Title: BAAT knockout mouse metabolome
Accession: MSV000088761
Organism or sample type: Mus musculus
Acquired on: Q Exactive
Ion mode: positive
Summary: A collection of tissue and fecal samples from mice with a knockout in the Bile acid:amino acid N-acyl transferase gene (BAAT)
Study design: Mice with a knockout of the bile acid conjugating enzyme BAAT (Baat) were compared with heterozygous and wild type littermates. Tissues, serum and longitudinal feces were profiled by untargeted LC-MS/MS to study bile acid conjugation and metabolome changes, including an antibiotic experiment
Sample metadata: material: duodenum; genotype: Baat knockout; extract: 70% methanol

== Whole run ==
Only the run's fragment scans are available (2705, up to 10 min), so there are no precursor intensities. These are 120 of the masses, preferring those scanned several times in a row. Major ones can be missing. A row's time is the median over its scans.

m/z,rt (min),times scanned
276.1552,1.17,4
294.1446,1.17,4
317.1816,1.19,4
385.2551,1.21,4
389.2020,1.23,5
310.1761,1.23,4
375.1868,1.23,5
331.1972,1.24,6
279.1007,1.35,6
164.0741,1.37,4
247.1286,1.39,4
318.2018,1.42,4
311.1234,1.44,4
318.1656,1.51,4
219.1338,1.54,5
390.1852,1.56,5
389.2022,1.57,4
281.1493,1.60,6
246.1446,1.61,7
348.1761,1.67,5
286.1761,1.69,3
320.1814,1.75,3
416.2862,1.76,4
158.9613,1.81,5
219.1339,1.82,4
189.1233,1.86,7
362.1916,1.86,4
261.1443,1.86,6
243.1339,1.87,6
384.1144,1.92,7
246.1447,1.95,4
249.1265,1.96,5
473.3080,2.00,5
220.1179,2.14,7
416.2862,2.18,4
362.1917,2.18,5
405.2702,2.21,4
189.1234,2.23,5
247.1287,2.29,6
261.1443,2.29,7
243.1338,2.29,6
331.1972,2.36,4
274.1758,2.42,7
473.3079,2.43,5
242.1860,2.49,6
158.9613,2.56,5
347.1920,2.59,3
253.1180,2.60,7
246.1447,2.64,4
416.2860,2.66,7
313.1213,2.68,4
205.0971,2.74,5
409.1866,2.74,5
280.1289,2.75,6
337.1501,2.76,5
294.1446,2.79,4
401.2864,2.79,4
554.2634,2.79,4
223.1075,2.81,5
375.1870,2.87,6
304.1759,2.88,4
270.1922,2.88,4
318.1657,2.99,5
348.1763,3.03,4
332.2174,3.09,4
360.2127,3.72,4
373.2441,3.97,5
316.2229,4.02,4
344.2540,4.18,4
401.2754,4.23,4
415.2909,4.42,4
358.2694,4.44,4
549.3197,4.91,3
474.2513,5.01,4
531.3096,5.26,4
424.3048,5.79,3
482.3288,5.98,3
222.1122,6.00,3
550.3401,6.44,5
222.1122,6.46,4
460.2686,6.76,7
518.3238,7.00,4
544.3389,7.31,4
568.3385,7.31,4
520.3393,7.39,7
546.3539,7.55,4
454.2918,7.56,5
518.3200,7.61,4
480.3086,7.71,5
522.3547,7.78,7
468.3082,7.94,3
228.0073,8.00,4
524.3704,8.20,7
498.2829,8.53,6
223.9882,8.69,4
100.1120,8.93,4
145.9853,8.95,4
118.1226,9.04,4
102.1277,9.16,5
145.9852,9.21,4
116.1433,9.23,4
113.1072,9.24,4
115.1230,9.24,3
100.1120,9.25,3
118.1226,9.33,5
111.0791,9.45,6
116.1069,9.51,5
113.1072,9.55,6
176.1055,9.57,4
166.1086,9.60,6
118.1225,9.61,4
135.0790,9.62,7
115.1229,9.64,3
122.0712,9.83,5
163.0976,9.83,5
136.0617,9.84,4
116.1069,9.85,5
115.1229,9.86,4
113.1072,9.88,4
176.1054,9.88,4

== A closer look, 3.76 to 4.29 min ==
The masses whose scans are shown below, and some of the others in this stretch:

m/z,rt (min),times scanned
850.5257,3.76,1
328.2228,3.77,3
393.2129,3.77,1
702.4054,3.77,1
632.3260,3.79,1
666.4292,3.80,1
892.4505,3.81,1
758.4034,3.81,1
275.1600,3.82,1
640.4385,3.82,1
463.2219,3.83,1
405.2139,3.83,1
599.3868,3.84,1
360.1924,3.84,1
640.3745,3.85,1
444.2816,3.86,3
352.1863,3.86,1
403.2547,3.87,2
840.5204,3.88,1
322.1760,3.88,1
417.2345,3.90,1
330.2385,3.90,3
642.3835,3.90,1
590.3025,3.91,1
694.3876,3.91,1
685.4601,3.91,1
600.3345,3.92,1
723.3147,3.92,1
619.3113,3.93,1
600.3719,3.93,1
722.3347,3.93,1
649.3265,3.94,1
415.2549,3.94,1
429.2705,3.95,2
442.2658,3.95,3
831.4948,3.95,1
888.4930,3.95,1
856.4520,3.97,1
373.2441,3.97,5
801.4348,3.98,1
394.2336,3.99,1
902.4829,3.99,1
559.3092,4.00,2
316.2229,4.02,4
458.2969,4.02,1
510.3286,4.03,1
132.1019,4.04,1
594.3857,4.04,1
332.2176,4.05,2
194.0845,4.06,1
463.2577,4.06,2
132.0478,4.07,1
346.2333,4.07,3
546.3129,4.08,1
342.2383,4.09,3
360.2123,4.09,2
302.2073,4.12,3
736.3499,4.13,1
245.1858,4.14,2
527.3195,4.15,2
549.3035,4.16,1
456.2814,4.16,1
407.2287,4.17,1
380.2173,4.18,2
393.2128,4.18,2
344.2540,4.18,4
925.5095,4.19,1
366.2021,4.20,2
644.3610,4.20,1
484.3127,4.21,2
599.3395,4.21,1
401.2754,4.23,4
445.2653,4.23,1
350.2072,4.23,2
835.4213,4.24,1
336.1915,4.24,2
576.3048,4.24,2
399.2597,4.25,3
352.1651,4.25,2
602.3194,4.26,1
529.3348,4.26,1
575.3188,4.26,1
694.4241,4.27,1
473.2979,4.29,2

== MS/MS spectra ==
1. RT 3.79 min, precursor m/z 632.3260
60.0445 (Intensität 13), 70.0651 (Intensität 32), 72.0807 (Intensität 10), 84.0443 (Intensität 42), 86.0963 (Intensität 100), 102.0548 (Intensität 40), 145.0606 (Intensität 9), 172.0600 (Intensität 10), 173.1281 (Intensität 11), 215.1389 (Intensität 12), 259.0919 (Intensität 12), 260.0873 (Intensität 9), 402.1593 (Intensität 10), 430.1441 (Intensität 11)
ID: Tentative composition C26H46N7O11+. This scan alone may not settle the call. Estimated probability 0.55.
Peak assignments: m/z 60.0445 C2H6NO+; m/z 70.0651 C4H8N+; m/z 72.0807 C4H10N+; m/z 84.0443 C4H6NO+; m/z 86.0963 C5H12N+; m/z 102.0548 C4H8NO2+; m/z 145.0606 C5H9N2O3+; m/z 172.0600 C7H10NO4+; m/z 173.1281 C8H17N2O2+; m/z 215.1389 C10H19N2O3+; m/z 259.0919 C10H15N2O6+; m/z 260.0873 C9H14N3O6+

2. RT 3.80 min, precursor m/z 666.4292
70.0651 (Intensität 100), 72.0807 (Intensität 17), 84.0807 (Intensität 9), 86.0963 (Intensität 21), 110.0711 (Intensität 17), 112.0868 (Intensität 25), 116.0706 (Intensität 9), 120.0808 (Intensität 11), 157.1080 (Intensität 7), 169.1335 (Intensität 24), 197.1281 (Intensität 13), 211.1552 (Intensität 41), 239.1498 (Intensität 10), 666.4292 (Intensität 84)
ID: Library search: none. No confident formula. Fragments with one fitting formula: 169.1335 C9H17N2O+, 157.1080 C6H13N4O+, 120.0808 C8H10N+, 116.0706 C5H10NO2+, 112.0868 C5H10N3+, 110.0711 C5H8N3+, 86.0963 C5H12N+, 84.0807 C5H10N+, 72.0807 C4H10N+, 70.0651 C4H8N+.

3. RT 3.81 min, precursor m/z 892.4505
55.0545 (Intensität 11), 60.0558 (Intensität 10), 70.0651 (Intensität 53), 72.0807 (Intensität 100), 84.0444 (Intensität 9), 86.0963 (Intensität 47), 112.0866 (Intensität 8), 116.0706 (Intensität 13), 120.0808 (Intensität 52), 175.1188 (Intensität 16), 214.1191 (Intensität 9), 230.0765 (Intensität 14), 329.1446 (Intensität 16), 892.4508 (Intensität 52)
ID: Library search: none. No confident formula. Fragments with one fitting formula: 120.0808 C8H10N+, 116.0706 C5H10NO2+, 112.0866 C5H10N3+, 86.0963 C5H12N+, 84.0444 C4H6NO+, 72.0807 C4H10N+, 70.0651 C4H8N+, 55.0545 C4H7+.

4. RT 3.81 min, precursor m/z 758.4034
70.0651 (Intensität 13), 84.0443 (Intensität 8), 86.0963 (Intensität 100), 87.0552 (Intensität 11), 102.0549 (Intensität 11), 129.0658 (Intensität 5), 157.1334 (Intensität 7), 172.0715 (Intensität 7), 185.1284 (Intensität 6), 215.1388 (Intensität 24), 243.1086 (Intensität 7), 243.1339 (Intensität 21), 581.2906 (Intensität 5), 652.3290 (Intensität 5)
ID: Likely formula C32H55N9O12 ([M+H]+, ion C32H56N9O12+). Estimated probability 0.83.
Peak assignments: m/z 70.0651 C4H8N+; m/z 84.0443 C4H6NO+; m/z 86.0963 C5H12N+; m/z 87.0552 C3H7N2O+; m/z 102.0549 C4H8NO2+; m/z 129.0658 C5H9N2O2+; m/z 157.1334 C8H17N2O+; m/z 172.0715 C6H10N3O3+; m/z 185.1284 C9H17N2O2+; m/z 215.1388 C10H19N2O3+; m/z 243.1086 C9H15N4O4+; m/z 243.1339 C11H19N2O4+; m/z 652.3290 C29H46N7O10+

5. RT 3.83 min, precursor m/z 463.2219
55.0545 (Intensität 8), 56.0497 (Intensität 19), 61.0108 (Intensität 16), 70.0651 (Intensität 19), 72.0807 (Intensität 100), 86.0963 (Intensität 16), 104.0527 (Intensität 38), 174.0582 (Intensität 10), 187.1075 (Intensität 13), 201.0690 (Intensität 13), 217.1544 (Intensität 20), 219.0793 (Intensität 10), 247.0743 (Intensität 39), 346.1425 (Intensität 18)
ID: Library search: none. Tentative formulas, best first: C19H35N4O7S+ 0.48. Fragments with one fitting formula: 86.0963 C5H12N+, 72.0807 C4H10N+, 70.0651 C4H8N+, 56.0497 C3H6N+, 55.0545 C4H7+.

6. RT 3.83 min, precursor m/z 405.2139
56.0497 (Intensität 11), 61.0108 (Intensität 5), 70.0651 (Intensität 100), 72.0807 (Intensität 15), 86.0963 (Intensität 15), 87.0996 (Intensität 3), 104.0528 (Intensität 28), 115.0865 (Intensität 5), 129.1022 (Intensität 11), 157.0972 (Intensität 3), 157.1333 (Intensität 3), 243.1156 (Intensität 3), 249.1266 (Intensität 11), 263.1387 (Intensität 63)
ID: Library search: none. No confident formula. Fragments with one fitting formula: 129.1022 C6H13N2O+, 86.0963 C5H12N+, 72.0807 C4H10N+, 70.0651 C4H8N+, 56.0497 C3H6N+.

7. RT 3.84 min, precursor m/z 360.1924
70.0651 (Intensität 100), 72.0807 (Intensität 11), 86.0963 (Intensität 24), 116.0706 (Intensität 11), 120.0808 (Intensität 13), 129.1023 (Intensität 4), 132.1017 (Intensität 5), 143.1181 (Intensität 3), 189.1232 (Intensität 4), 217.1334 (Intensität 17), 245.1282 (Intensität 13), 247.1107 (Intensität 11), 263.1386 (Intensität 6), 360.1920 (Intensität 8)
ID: [M+H]+ of C19H25N3O4; probably Pro-Phe-Pro, O=C(NC(Cc1ccccc1)C(=O)N1CCCC1C(=O)O)C1CCCN1 or a near isomer. Estimated probability 0.73. Class: Polypeptides.
Peak assignments: m/z 70.0651 C4H8N+; m/z 72.0807 C4H10N+; m/z 86.0963 C5H12N+; m/z 116.0706 C5H10NO2+; m/z 120.0808 C8H10N+; m/z 132.1017 C6H14NO2+; m/z 217.1334 C13H17N2O+; m/z 245.1282 C14H17N2O2+; m/z 247.1107 C18H15O+; m/z 263.1386 C14H19N2O3+ (C5H7NO lost); m/z 360.1920 C19H26N3O4+ (precursor)

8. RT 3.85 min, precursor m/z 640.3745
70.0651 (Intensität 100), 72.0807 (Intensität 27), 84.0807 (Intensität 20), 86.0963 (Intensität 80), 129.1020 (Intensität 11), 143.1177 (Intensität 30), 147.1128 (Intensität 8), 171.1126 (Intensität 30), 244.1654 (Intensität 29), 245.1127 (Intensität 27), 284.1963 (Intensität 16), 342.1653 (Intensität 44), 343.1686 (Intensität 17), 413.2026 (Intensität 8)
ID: Likely formula C30H50N6O9 ([M+H]+, ion C30H51N6O9+). Estimated probability 0.91. Class: Polypeptides. What was isolated is the M+1 isotope of that ion.

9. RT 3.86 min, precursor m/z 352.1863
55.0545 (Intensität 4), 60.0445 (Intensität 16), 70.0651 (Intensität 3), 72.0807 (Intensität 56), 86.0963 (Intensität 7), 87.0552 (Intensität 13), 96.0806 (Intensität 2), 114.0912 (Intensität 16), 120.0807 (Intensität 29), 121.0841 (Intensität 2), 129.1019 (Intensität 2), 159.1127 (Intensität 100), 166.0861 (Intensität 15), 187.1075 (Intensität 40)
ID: [M+H]+ of C17H25N3O5; a weak lead is Val-Ser-Phe, CC(C)C(N)C(=O)NC(CO)C(=O)NC(Cc1ccccc1)C(=O)O or something close to it. Estimated probability 0.67. Class: Polypeptides.
Peak assignments: m/z 60.0445 C2H6NO+; m/z 72.0807 C4H10N+; m/z 86.0963 C5H12N+; m/z 87.0552 C3H7N2O+; m/z 114.0912 C6H12NO+; m/z 120.0807 C8H10N+; m/z 159.1127 C7H15N2O2+; m/z 166.0861 C9H12NO2+; m/z 187.1075 C8H15N2O3+

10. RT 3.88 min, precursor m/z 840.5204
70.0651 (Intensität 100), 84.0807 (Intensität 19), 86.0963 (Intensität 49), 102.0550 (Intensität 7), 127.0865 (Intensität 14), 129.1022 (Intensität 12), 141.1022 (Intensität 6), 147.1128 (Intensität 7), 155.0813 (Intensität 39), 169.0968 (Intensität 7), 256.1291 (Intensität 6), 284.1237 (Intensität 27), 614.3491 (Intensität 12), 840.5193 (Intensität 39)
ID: Likely formula C39H69N9O11 ([M+H]+, ion C39H70N9O11+). Estimated probability 0.74.
Peak assignments: m/z 70.0651 C4H8N+; m/z 84.0807 C5H10N+; m/z 86.0963 C5H12N+; m/z 102.0550 C4H8NO2+; m/z 127.0865 C6H11N2O+; m/z 129.1022 C6H13N2O+; m/z 141.1022 C7H13N2O+; m/z 147.1128 C6H15N2O2+; m/z 155.0813 C7H11N2O2+; m/z 169.0968 C8H13N2O2+; m/z 256.1291 C11H18N3O4+; m/z 284.1237 C12H18N3O5+; m/z 614.3491 C27H48N7O9+; m/z 840.5193 C39H70N9O11+ (precursor)

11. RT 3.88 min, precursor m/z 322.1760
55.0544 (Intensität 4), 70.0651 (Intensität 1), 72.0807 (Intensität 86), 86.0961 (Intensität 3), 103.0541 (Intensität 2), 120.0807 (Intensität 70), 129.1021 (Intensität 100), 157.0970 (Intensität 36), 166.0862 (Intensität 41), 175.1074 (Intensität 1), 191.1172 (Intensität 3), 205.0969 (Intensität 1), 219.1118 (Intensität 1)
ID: [M+H]+ of C16H23N3O4; a weak lead is Val-Gly-Phe, CC(C)C(N)C(=O)NCC(=O)NC(Cc1ccccc1)C(=O)O or something close to it. Estimated probability 0.68. Class: Polypeptides.
Peak assignments: m/z 72.0807 C4H10N+; m/z 120.0807 C8H10N+; m/z 129.1021 C6H13N2O+; m/z 157.0970 C7H13N2O2+; m/z 166.0862 C9H12NO2+

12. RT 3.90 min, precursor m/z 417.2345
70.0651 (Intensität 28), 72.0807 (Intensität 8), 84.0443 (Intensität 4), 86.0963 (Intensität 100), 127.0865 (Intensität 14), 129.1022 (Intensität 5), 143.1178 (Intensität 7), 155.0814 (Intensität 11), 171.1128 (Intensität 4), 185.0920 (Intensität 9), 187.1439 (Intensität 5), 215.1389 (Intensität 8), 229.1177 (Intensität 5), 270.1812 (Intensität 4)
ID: Likely formula C18H32N4O7 ([M+H]+, ion C18H33N4O7+). Estimated probability 0.82.
Peak assignments: m/z 70.0651 C4H8N+; m/z 72.0807 C4H10N+; m/z 86.0963 C5H12N+; m/z 127.0865 C6H11N2O+; m/z 129.1022 C6H13N2O+; m/z 143.1178 C7H15N2O+; m/z 155.0814 C7H11N2O2+; m/z 185.0920 C8H13N2O3+; m/z 187.1439 C9H19N2O2+; m/z 215.1389 C10H19N2O3+; m/z 229.1177 C10H17N2O4+; m/z 270.1812 C13H24N3O3+

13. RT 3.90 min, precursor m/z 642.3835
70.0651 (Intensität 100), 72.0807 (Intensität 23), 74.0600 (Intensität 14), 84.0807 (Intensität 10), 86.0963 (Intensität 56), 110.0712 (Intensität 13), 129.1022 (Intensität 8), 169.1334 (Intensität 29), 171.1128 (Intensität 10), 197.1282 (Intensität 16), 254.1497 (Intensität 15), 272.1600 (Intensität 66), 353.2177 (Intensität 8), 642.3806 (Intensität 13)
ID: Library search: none. No confident formula. Fragments with one fitting formula: 171.1128 C8H15N2O2+, 169.1334 C9H17N2O+, 129.1022 C6H13N2O+, 110.0712 C5H8N3+, 86.0963 C5H12N+, 84.0807 C5H10N+, 74.0600 C3H8NO+, 72.0807 C4H10N+, 70.0651 C4H8N+.

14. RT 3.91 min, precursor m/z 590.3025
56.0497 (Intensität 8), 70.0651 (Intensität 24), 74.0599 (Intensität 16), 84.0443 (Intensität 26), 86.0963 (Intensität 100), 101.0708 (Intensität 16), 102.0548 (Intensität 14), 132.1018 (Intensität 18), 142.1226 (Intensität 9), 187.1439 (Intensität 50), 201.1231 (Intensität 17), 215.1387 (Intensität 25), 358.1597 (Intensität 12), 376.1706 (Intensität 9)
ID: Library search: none. Tentative formulas, best first: C25H44N5O11+ 0.30. Fragments with one fitting formula: 142.1226 C8H16NO+, 132.1018 C6H14NO2+, 102.0548 C4H8NO2+, 101.0708 C4H9N2O+, 86.0963 C5H12N+, 84.0443 C4H6NO+, 74.0599 C3H8NO+, 70.0651 C4H8N+, 56.0497 C3H6N+.

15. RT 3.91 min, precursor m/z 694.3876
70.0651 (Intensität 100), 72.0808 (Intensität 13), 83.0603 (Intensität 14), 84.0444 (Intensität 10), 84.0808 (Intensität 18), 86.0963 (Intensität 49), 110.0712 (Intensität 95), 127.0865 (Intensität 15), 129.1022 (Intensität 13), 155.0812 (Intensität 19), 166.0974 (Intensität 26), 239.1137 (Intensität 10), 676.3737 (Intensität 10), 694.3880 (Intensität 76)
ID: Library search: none. Tentative formulas, best first: C33H57N3NaO11+ 0.83. If right, neutral C33H57N3O11, [M+Na]+. Under C33H57N3NaO11+: fragment formulas: 166.0974 C8H12N3O+, 155.0812 C7H11N2O2+, 129.1022 C6H13N2O+, 127.0865 C6H11N2O+, 110.0712 C5H8N3+, 86.0963 C5H12N+, 84.0808 C5H10N+, 84.0444 C4H6NO+, 83.0603 C4H7N2+, 72.0808 C4H10N+, 70.0651 C4H8N+.

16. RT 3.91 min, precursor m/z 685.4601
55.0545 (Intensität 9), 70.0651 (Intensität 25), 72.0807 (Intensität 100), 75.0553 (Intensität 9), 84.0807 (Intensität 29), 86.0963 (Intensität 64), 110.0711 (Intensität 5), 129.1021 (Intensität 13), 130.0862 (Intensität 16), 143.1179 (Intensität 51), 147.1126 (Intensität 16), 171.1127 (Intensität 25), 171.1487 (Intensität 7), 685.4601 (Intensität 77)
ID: Likely formula C32H60N8O8 ([M+H]+, ion C32H61N8O8+). Estimated probability 0.80.
Peak assignments: m/z 55.0545 C4H7+; m/z 70.0651 C4H8N+; m/z 72.0807 C4H10N+; m/z 75.0553 C2H7N2O+; m/z 84.0807 C5H10N+; m/z 86.0963 C5H12N+; m/z 110.0711 C5H8N3+; m/z 129.1021 C6H13N2O+; m/z 130.0862 C6H12NO2+; m/z 143.1179 C7H15N2O+; m/z 147.1126 C6H15N2O2+; m/z 171.1127 C8H15N2O2+; m/z 171.1487 C9H19N2O+; m/z 685.4601 C32H61N8O8+ (precursor)

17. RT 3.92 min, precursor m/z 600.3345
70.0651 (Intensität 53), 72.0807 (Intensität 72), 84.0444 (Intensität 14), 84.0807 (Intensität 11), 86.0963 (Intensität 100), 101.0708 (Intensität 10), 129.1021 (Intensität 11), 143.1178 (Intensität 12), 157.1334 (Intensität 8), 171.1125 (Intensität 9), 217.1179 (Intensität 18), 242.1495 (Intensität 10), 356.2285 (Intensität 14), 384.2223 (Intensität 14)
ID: Tentative composition C26H46N7O9+. Another ion of the same compound would help confirm this. Estimated probability 0.77.
Peak assignments: m/z 70.0651 C4H8N+; m/z 72.0807 C4H10N+; m/z 84.0444 C4H6NO+; m/z 84.0807 C5H10N+; m/z 86.0963 C5H12N+; m/z 101.0708 C4H9N2O+; m/z 129.1021 C6H13N2O+; m/z 143.1178 C7H15N2O+; m/z 157.1334 C8H17N2O+; m/z 171.1125 C8H15N2O2+; m/z 217.1179 C9H17N2O4+; m/z 242.1495 C11H20N3O3+; m/z 384.2223 C16H34NO9+

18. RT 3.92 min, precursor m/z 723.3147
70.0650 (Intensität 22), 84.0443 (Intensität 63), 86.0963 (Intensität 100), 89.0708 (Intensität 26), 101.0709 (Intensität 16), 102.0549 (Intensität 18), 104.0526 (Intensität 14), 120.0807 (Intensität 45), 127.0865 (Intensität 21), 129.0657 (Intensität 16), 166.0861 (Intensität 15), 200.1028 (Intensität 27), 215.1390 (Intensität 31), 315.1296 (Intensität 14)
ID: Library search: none. No confident formula. Fragments with one fitting formula: 129.0657 C5H9N2O2+, 127.0865 C6H11N2O+, 120.0807 C8H10N+, 102.0549 C4H8NO2+, 101.0709 C4H9N2O+, 89.0708 C3H9N2O+, 86.0963 C5H12N+, 84.0443 C4H6NO+, 70.0650 C4H8N+.

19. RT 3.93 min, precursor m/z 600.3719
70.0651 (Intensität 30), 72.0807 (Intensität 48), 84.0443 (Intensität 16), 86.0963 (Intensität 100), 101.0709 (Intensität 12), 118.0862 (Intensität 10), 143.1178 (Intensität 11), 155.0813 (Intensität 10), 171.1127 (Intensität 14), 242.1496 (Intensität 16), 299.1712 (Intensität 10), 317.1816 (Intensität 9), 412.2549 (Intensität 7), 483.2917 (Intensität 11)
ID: Likely formula C27H49N7O8 ([M+H]+, ion C27H50N7O8+). Estimated probability 0.74.
Peak assignments: m/z 70.0651 C4H8N+; m/z 72.0807 C4H10N+; m/z 84.0443 C4H6NO+; m/z 86.0963 C5H12N+; m/z 101.0709 C4H9N2O+; m/z 118.0862 C5H12NO2+; m/z 143.1178 C7H15N2O+; m/z 155.0813 C7H11N2O2+; m/z 171.1127 C8H15N2O2+; m/z 242.1496 C11H20N3O3+; m/z 299.1712 C13H23N4O4+; m/z 317.1816 C13H25N4O5+; m/z 412.2549 C19H34N5O5+; m/z 483.2917 C22H39N6O6+

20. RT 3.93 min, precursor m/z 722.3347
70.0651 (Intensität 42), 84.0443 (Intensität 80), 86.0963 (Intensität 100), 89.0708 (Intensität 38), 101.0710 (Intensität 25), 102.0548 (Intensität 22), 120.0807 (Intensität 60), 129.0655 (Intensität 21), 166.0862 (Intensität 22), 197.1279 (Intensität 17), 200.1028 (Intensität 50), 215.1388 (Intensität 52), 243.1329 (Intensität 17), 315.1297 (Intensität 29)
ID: Likely formula C32H47N7O12 ([M+H]+, ion C32H48N7O12+). Estimated probability 0.78.
Peak assignments: m/z 70.0651 C4H8N+; m/z 84.0443 C4H6NO+; m/z 86.0963 C5H12N+; m/z 89.0708 C3H9N2O+; m/z 101.0710 C4H9N2O+; m/z 102.0548 C4H8NO2+; m/z 120.0807 C8H10N+; m/z 129.0655 C5H9N2O2+; m/z 166.0862 C9H12NO2+; m/z 197.1279 C10H17N2O2+; m/z 200.1028 C8H14N3O3+; m/z 215.1388 C10H19N2O3+; m/z 243.1329 C11H19N2O4+; m/z 315.1297 C12H19N4O6+

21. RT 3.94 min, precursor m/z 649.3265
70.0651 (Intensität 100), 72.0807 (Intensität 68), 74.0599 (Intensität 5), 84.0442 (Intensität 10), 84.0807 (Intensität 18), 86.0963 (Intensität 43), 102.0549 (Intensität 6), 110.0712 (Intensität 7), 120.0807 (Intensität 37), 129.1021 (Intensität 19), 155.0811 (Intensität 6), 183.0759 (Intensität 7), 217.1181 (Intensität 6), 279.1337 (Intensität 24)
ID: Tentative composition C29H45N8O9+. This scan alone may not settle the call. Estimated probability 0.74.
Peak assignments: m/z 70.0651 C4H8N+; m/z 72.0807 C4H10N+; m/z 74.0599 C3H8NO+; m/z 84.0442 C4H6NO+; m/z 84.0807 C5H10N+; m/z 86.0963 C5H12N+; m/z 102.0549 C4H8NO2+; m/z 110.0712 C5H8N3+; m/z 120.0807 C8H10N+; m/z 129.1021 C6H13N2O+; m/z 155.0811 C7H11N2O2+; m/z 183.0759 C8H11N2O3+; m/z 217.1181 C9H17N2O4+; m/z 279.1337 C14H19N2O4+

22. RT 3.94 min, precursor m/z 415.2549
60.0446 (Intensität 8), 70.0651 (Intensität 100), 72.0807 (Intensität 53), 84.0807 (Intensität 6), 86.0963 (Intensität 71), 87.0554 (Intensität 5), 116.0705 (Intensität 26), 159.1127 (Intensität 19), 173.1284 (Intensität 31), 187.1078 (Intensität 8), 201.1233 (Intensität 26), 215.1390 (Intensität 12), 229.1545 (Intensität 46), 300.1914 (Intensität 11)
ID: Likely formula C19H34N4O6 ([M+H]+, ion C19H35N4O6+). Estimated probability 0.90.
Peak assignments: m/z 60.0446 C2H6NO+; m/z 70.0651 C4H8N+; m/z 72.0807 C4H10N+; m/z 84.0807 C5H10N+; m/z 86.0963 C5H12N+; m/z 87.0554 C3H7N2O+; m/z 116.0705 C5H10NO2+; m/z 159.1127 C7H15N2O2+; m/z 173.1284 C8H17N2O2+; m/z 187.1078 C8H15N2O3+; m/z 201.1233 C9H17N2O3+; m/z 215.1390 C10H19N2O3+; m/z 229.1545 C11H21N2O3+; m/z 300.1914 C14H26N3O4+
Ranked candidates for C19H34N4O6 [M+H]+: 11% CCC(C)C(NC(=O)C1CCCN1C(=O)C(NC(=O)C(N)CO)C(C)C)C(=O)O; 89% something else

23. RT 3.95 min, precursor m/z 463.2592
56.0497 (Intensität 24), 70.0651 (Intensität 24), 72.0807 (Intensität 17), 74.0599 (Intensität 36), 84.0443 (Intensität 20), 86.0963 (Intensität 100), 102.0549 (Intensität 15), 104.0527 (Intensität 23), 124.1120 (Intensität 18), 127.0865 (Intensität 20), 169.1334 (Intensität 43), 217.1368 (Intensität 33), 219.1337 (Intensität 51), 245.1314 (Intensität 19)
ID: Likely formula C20H38N4O6S ([M+H]+, ion C20H39N4O6S+). Estimated probability 0.88. Class: Carboxylic acids and derivatives.
Peak assignments: m/z 56.0497 C3H6N+; m/z 70.0651 C4H8N+; m/z 72.0807 C4H10N+; m/z 74.0599 C3H8NO+; m/z 84.0443 C4H6NO+; m/z 86.0963 C5H12N+; m/z 102.0549 C4H8NO2+; m/z 104.0527 C4H10NS+; m/z 124.1120 C8H14N+; m/z 127.0865 C6H11N2O+; m/z 169.1334 C9H17N2O+; m/z 217.1368 C10H21N2OS+; m/z 219.1337 C9H19N2O4+
Ranked candidates for C20H38N4O6S [M+H]+: 9% CCC(C)C(N)C(=O)NC(CCSC)C(=O)NC(C(=O)NC(C(=O)O)C(C)C)C(C)O (in silico); 3% CSCCC(NC(=O)C(N)CC(C)C)C(=O)NC(C(=O)NC(C(=O)O)C(C)C)C(C)O (in silico); 88% something else

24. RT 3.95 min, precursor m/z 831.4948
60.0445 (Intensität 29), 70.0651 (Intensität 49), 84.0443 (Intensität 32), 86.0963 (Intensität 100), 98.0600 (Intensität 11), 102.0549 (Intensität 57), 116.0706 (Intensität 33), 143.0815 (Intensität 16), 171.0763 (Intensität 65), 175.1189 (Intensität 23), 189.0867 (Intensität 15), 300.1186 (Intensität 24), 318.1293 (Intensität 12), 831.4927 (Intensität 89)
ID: Tentative composition C36H67N10O12+. Estimated probability 0.52.
Peak assignments: m/z 60.0445 C2H6NO+; m/z 70.0651 C4H8N+; m/z 84.0443 C4H6NO+; m/z 86.0963 C5H12N+; m/z 98.0600 C5H8NO+; m/z 102.0549 C4H8NO2+; m/z 116.0706 C5H10NO2+; m/z 143.0815 C6H11N2O2+; m/z 171.0763 C7H11N2O3+; m/z 175.1189 C6H15N4O2+; m/z 189.0867 C7H13N2O4+; m/z 300.1186 C12H18N3O6+; m/z 318.1293 C12H20N3O7+; m/z 831.4927 C36H67N10O12+ (precursor)

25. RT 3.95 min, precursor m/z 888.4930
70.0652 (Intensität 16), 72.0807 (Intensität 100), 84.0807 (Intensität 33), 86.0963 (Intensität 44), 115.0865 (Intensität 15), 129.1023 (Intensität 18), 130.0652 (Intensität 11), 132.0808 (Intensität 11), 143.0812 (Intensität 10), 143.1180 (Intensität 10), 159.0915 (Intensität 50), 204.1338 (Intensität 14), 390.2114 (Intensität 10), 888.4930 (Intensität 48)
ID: Tentative composition C41H66N11O11+. Estimated probability 0.65.
Peak assignments: m/z 70.0652 C4H8N+; m/z 72.0807 C4H10N+; m/z 84.0807 C5H10N+; m/z 86.0963 C5H12N+; m/z 115.0865 C5H11N2O+; m/z 129.1023 C6H13N2O+; m/z 130.0652 C9H8N+; m/z 132.0808 C9H10N+; m/z 143.0812 C6H11N2O2+; m/z 143.1180 C7H15N2O+; m/z 159.0915 C10H11N2+; m/z 204.1338 C8H18N3O3+; m/z 390.2114 C18H32NO8+; m/z 888.4930 C41H66N11O11+ (precursor)

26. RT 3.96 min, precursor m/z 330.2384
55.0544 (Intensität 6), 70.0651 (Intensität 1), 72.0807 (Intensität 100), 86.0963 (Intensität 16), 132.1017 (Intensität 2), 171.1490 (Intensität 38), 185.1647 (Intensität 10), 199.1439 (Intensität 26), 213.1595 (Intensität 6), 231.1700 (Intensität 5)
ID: Likely formula C16H31N3O4 ([M+H]+, ion C16H32N3O4+). Estimated probability 0.99.
Peak assignments: m/z 55.0544 C4H7+; m/z 72.0807 C4H10N+; m/z 86.0963 C5H12N+; m/z 171.1490 C9H19N2O+; m/z 185.1647 C10H21N2O+; m/z 199.1439 C10H19N2O2+; m/z 213.1595 C11H21N2O2+; m/z 231.1700 C11H23N2O3+ (C5H9NO lost)
Ranked candidates for C16H31N3O4 [M+H]+: 29% Val-Val-Leu, CC(C)CC(NC(=O)C(NC(=O)C(N)C(C)C)C(C)C)C(=O)O; 18% Val-Val-Ile, CCC(C)C(NC(=O)C(NC(=O)C(N)C(C)C)C(C)C)C(=O)O; 53% something else

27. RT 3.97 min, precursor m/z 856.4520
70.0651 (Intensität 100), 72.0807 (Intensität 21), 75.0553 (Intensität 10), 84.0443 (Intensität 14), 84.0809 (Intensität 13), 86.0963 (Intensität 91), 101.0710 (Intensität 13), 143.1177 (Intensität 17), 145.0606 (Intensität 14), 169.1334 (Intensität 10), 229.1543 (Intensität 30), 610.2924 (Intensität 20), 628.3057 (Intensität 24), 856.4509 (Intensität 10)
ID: Likely formula C36H61N11O13 ([M+H]+, ion C36H62N11O13+). Estimated probability 0.84.
Peak assignments: m/z 70.0651 C4H8N+; m/z 72.0807 C4H10N+; m/z 75.0553 C2H7N2O+; m/z 84.0443 C4H6NO+; m/z 84.0809 C5H10N+; m/z 86.0963 C5H12N+; m/z 101.0710 C4H9N2O+; m/z 143.1177 C7H15N2O+; m/z 145.0606 C5H9N2O3+; m/z 169.1334 C9H17N2O+; m/z 229.1543 C11H21N2O3+; m/z 856.4509 C36H62N11O13+ (precursor)

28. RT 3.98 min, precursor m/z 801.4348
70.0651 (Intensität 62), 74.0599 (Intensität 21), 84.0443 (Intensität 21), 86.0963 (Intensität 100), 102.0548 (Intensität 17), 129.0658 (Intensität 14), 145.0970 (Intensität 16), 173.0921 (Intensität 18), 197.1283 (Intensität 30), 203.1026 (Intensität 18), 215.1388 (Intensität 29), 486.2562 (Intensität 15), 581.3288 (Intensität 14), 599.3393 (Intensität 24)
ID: Tentative composition C34H59N10O12+. What was isolated is the M+2 isotope of that ion. Estimated probability 0.50.

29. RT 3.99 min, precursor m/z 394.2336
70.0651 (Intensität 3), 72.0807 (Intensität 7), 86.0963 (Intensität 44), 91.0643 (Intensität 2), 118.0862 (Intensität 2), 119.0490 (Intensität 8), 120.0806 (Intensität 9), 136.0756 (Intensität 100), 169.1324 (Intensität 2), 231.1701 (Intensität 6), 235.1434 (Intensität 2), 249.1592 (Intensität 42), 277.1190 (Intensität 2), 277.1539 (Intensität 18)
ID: [M+H]+ of C20H31N3O5; a weak lead is Tyr-Leu-Val, CC(C)CC(NC(=O)C(N)Cc1ccc(O)cc1)C(=O)NC(C(=O)O)C(C)C or something close to it. Estimated probability 0.53. Class: Carboxylic acids and derivatives.
Peak assignments: m/z 72.0807 C4H10N+; m/z 86.0963 C5H12N+; m/z 119.0490 C8H7O+; m/z 120.0806 C8H10N+; m/z 136.0756 C8H10NO+; m/z 231.1701 C11H23N2O3+; m/z 249.1592 C14H21N2O2+; m/z 277.1539 C15H21N2O3+
Ranked candidates for C20H31N3O5 [M+H]+: 35% Tyr-Leu-Val, CC(C)CC(NC(=O)C(N)Cc1ccc(O)cc1)C(=O)NC(C(=O)O)C(C)C; 5% Tyr-Ile-Val, CCC(C)C(NC(=O)C(N)Cc1ccc(O)cc1)C(=O)NC(C(=O)O)C(C)C; 4% Tyr-Val-Leu, CC(C)CC(NC(=O)C(NC(=O)C(N)Cc1ccc(O)cc1)C(C)C)C(=O)O; 56% something else

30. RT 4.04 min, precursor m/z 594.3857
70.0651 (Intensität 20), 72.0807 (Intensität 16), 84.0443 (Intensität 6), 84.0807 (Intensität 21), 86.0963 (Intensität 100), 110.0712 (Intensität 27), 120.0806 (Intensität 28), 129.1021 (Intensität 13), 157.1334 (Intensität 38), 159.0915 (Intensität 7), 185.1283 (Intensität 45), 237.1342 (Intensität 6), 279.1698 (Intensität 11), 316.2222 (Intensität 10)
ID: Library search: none. Tentative formulas, best first: C30H52N5O7+ 0.89. If right, neutral C30H51N5O7, [M+H]+. Under C30H52N5O7+: assigned ions: 316.2222 C15H30N3O4+, 279.1698 C15H23N2O3+, 237.1342 C11H17N4O2+, 185.1283 C9H17N2O2+, 159.0915 C10H11N2+, 157.1334 C8H17N2O+, 129.1021 C6H13N2O+, 120.0806 C8H10N+, 110.0712 C5H8N3+, 86.0963 C5H12N+, 84.0807 C5H10N+, 84.0443 C4H6NO+, 72.0807 C4H10N+, 70.0651 C4H8N+.

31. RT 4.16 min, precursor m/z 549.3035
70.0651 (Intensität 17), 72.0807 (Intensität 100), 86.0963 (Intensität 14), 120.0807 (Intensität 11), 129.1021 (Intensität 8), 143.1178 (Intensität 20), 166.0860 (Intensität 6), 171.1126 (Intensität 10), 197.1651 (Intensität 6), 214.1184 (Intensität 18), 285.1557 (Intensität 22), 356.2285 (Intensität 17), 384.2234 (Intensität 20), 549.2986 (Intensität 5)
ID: Tentative composition C26H41N6O7+. This scan alone may not settle the call. Estimated probability 0.73.
Peak assignments: m/z 70.0651 C4H8N+; m/z 72.0807 C4H10N+; m/z 86.0963 C5H12N+; m/z 120.0807 C8H10N+; m/z 129.1021 C6H13N2O+; m/z 143.1178 C7H15N2O+; m/z 166.0860 C9H12NO2+; m/z 171.1126 C8H15N2O2+; m/z 197.1651 C11H21N2O+; m/z 214.1184 C9H16N3O3+; m/z 285.1557 C12H21N4O4+; m/z 356.2285 C16H30N5O4+; m/z 384.2234 C17H30N5O5+; m/z 549.2986 C26H41N6O7+ (precursor)
Ranked candidates for C26H40N6O7 [M+H]+: 12% CC(NC(=O)C(NC(=O)C(NC(=O)C(Cc1ccccc1)NC(=O)C(N)CC(N)=O)C(C)C)C(C)C)C(=O)O (in silico); 88% something else

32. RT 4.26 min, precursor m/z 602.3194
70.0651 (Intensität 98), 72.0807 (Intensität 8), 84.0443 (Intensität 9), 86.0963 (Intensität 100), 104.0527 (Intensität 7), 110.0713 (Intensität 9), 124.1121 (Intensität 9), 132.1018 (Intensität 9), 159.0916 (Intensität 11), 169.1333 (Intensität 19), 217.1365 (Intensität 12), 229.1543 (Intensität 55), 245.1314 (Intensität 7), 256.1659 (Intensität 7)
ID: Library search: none. No confident formula. Fragments with one fitting formula: 169.1333 C9H17N2O+, 159.0916 C10H11N2+, 132.1018 C6H14NO2+, 124.1121 C8H14N+, 110.0713 C5H8N3+, 86.0963 C5H12N+, 84.0443 C4H6NO+, 72.0807 C4H10N+, 70.0651 C4H8N+.

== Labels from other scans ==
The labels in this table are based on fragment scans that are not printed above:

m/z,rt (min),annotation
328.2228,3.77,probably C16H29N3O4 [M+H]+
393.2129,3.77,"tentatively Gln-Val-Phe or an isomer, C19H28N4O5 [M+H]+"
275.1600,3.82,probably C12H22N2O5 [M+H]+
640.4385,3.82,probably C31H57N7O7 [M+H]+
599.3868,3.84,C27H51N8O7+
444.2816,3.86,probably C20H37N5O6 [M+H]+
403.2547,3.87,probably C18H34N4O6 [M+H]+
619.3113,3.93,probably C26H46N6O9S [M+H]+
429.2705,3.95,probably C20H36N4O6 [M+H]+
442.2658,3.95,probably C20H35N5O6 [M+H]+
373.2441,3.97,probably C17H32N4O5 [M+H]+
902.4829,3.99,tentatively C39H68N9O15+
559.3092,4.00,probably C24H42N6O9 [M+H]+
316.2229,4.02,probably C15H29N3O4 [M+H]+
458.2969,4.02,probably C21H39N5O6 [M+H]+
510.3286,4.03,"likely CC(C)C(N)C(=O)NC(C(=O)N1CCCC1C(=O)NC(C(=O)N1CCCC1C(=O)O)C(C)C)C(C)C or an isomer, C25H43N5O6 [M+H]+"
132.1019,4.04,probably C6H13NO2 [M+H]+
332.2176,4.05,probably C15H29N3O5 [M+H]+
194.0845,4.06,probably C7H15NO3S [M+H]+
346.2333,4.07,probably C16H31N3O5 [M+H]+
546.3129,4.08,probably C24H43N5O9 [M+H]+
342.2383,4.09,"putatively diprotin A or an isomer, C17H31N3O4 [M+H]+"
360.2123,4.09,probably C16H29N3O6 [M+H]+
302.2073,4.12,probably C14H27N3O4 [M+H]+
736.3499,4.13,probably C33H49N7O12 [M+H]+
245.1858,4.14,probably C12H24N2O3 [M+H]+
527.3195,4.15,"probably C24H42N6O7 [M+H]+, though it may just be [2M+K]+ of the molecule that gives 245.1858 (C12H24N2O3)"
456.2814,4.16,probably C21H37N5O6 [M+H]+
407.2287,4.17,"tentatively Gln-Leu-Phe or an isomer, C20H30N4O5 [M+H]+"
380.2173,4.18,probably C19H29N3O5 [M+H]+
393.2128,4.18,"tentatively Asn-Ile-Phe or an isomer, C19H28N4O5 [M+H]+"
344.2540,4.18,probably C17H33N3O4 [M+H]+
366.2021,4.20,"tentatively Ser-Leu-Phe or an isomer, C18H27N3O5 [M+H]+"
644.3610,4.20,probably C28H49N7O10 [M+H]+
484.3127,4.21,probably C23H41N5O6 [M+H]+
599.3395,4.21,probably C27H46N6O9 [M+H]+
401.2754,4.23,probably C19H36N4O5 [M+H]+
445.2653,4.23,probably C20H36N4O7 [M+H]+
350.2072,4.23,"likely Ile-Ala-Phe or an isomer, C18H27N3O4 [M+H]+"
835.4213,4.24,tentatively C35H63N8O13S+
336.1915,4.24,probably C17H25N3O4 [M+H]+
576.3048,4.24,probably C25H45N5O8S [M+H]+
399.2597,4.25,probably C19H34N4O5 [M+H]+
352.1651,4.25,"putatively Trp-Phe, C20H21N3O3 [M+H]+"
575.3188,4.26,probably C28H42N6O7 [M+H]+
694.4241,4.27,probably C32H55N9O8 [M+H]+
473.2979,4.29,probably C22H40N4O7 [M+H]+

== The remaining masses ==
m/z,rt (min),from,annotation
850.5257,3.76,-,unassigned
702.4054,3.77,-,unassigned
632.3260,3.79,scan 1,tentatively C26H46N7O11+
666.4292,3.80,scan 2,unassigned
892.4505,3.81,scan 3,unassigned
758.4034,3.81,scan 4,probably C32H55N9O12 [M+H]+
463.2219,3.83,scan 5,unassigned
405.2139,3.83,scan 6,unassigned
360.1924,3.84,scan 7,"likely Pro-Phe-Pro or an isomer, C19H25N3O4 [M+H]+"
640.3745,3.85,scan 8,perhaps an isotope peak of C30H51N6O9+
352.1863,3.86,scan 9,"tentatively Val-Ser-Phe or an isomer, C17H25N3O5 [M+H]+"
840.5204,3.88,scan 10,probably C39H69N9O11 [M+H]+
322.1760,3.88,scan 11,"tentatively Val-Gly-Phe or an isomer, C16H23N3O4 [M+H]+"
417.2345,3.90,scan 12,probably C18H32N4O7 [M+H]+
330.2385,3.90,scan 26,probably C16H31N3O4 [M+H]+
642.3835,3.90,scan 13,unassigned
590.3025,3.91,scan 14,unassigned
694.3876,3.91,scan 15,unassigned
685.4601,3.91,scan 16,probably C32H60N8O8 [M+H]+
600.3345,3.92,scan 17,tentatively C26H46N7O9+
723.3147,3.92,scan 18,unassigned
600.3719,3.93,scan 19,probably C27H49N7O8 [M+H]+
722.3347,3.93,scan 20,probably C32H47N7O12 [M+H]+
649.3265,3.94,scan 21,tentatively C29H45N8O9+
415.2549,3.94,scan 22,probably C19H34N4O6 [M+H]+
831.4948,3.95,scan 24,tentatively C36H67N10O12+
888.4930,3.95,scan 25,tentatively C41H66N11O11+
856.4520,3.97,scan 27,probably C36H61N11O13 [M+H]+
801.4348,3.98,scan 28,perhaps an isotope peak of C34H59N10O12+
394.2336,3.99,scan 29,"tentatively Tyr-Leu-Val or an isomer, C20H31N3O5 [M+H]+"
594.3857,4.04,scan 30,unassigned
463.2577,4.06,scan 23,probably C20H38N4O6S [M+H]+
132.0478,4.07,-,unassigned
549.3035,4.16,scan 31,tentatively C26H41N6O7+
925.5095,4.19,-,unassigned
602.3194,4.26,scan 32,unassigned
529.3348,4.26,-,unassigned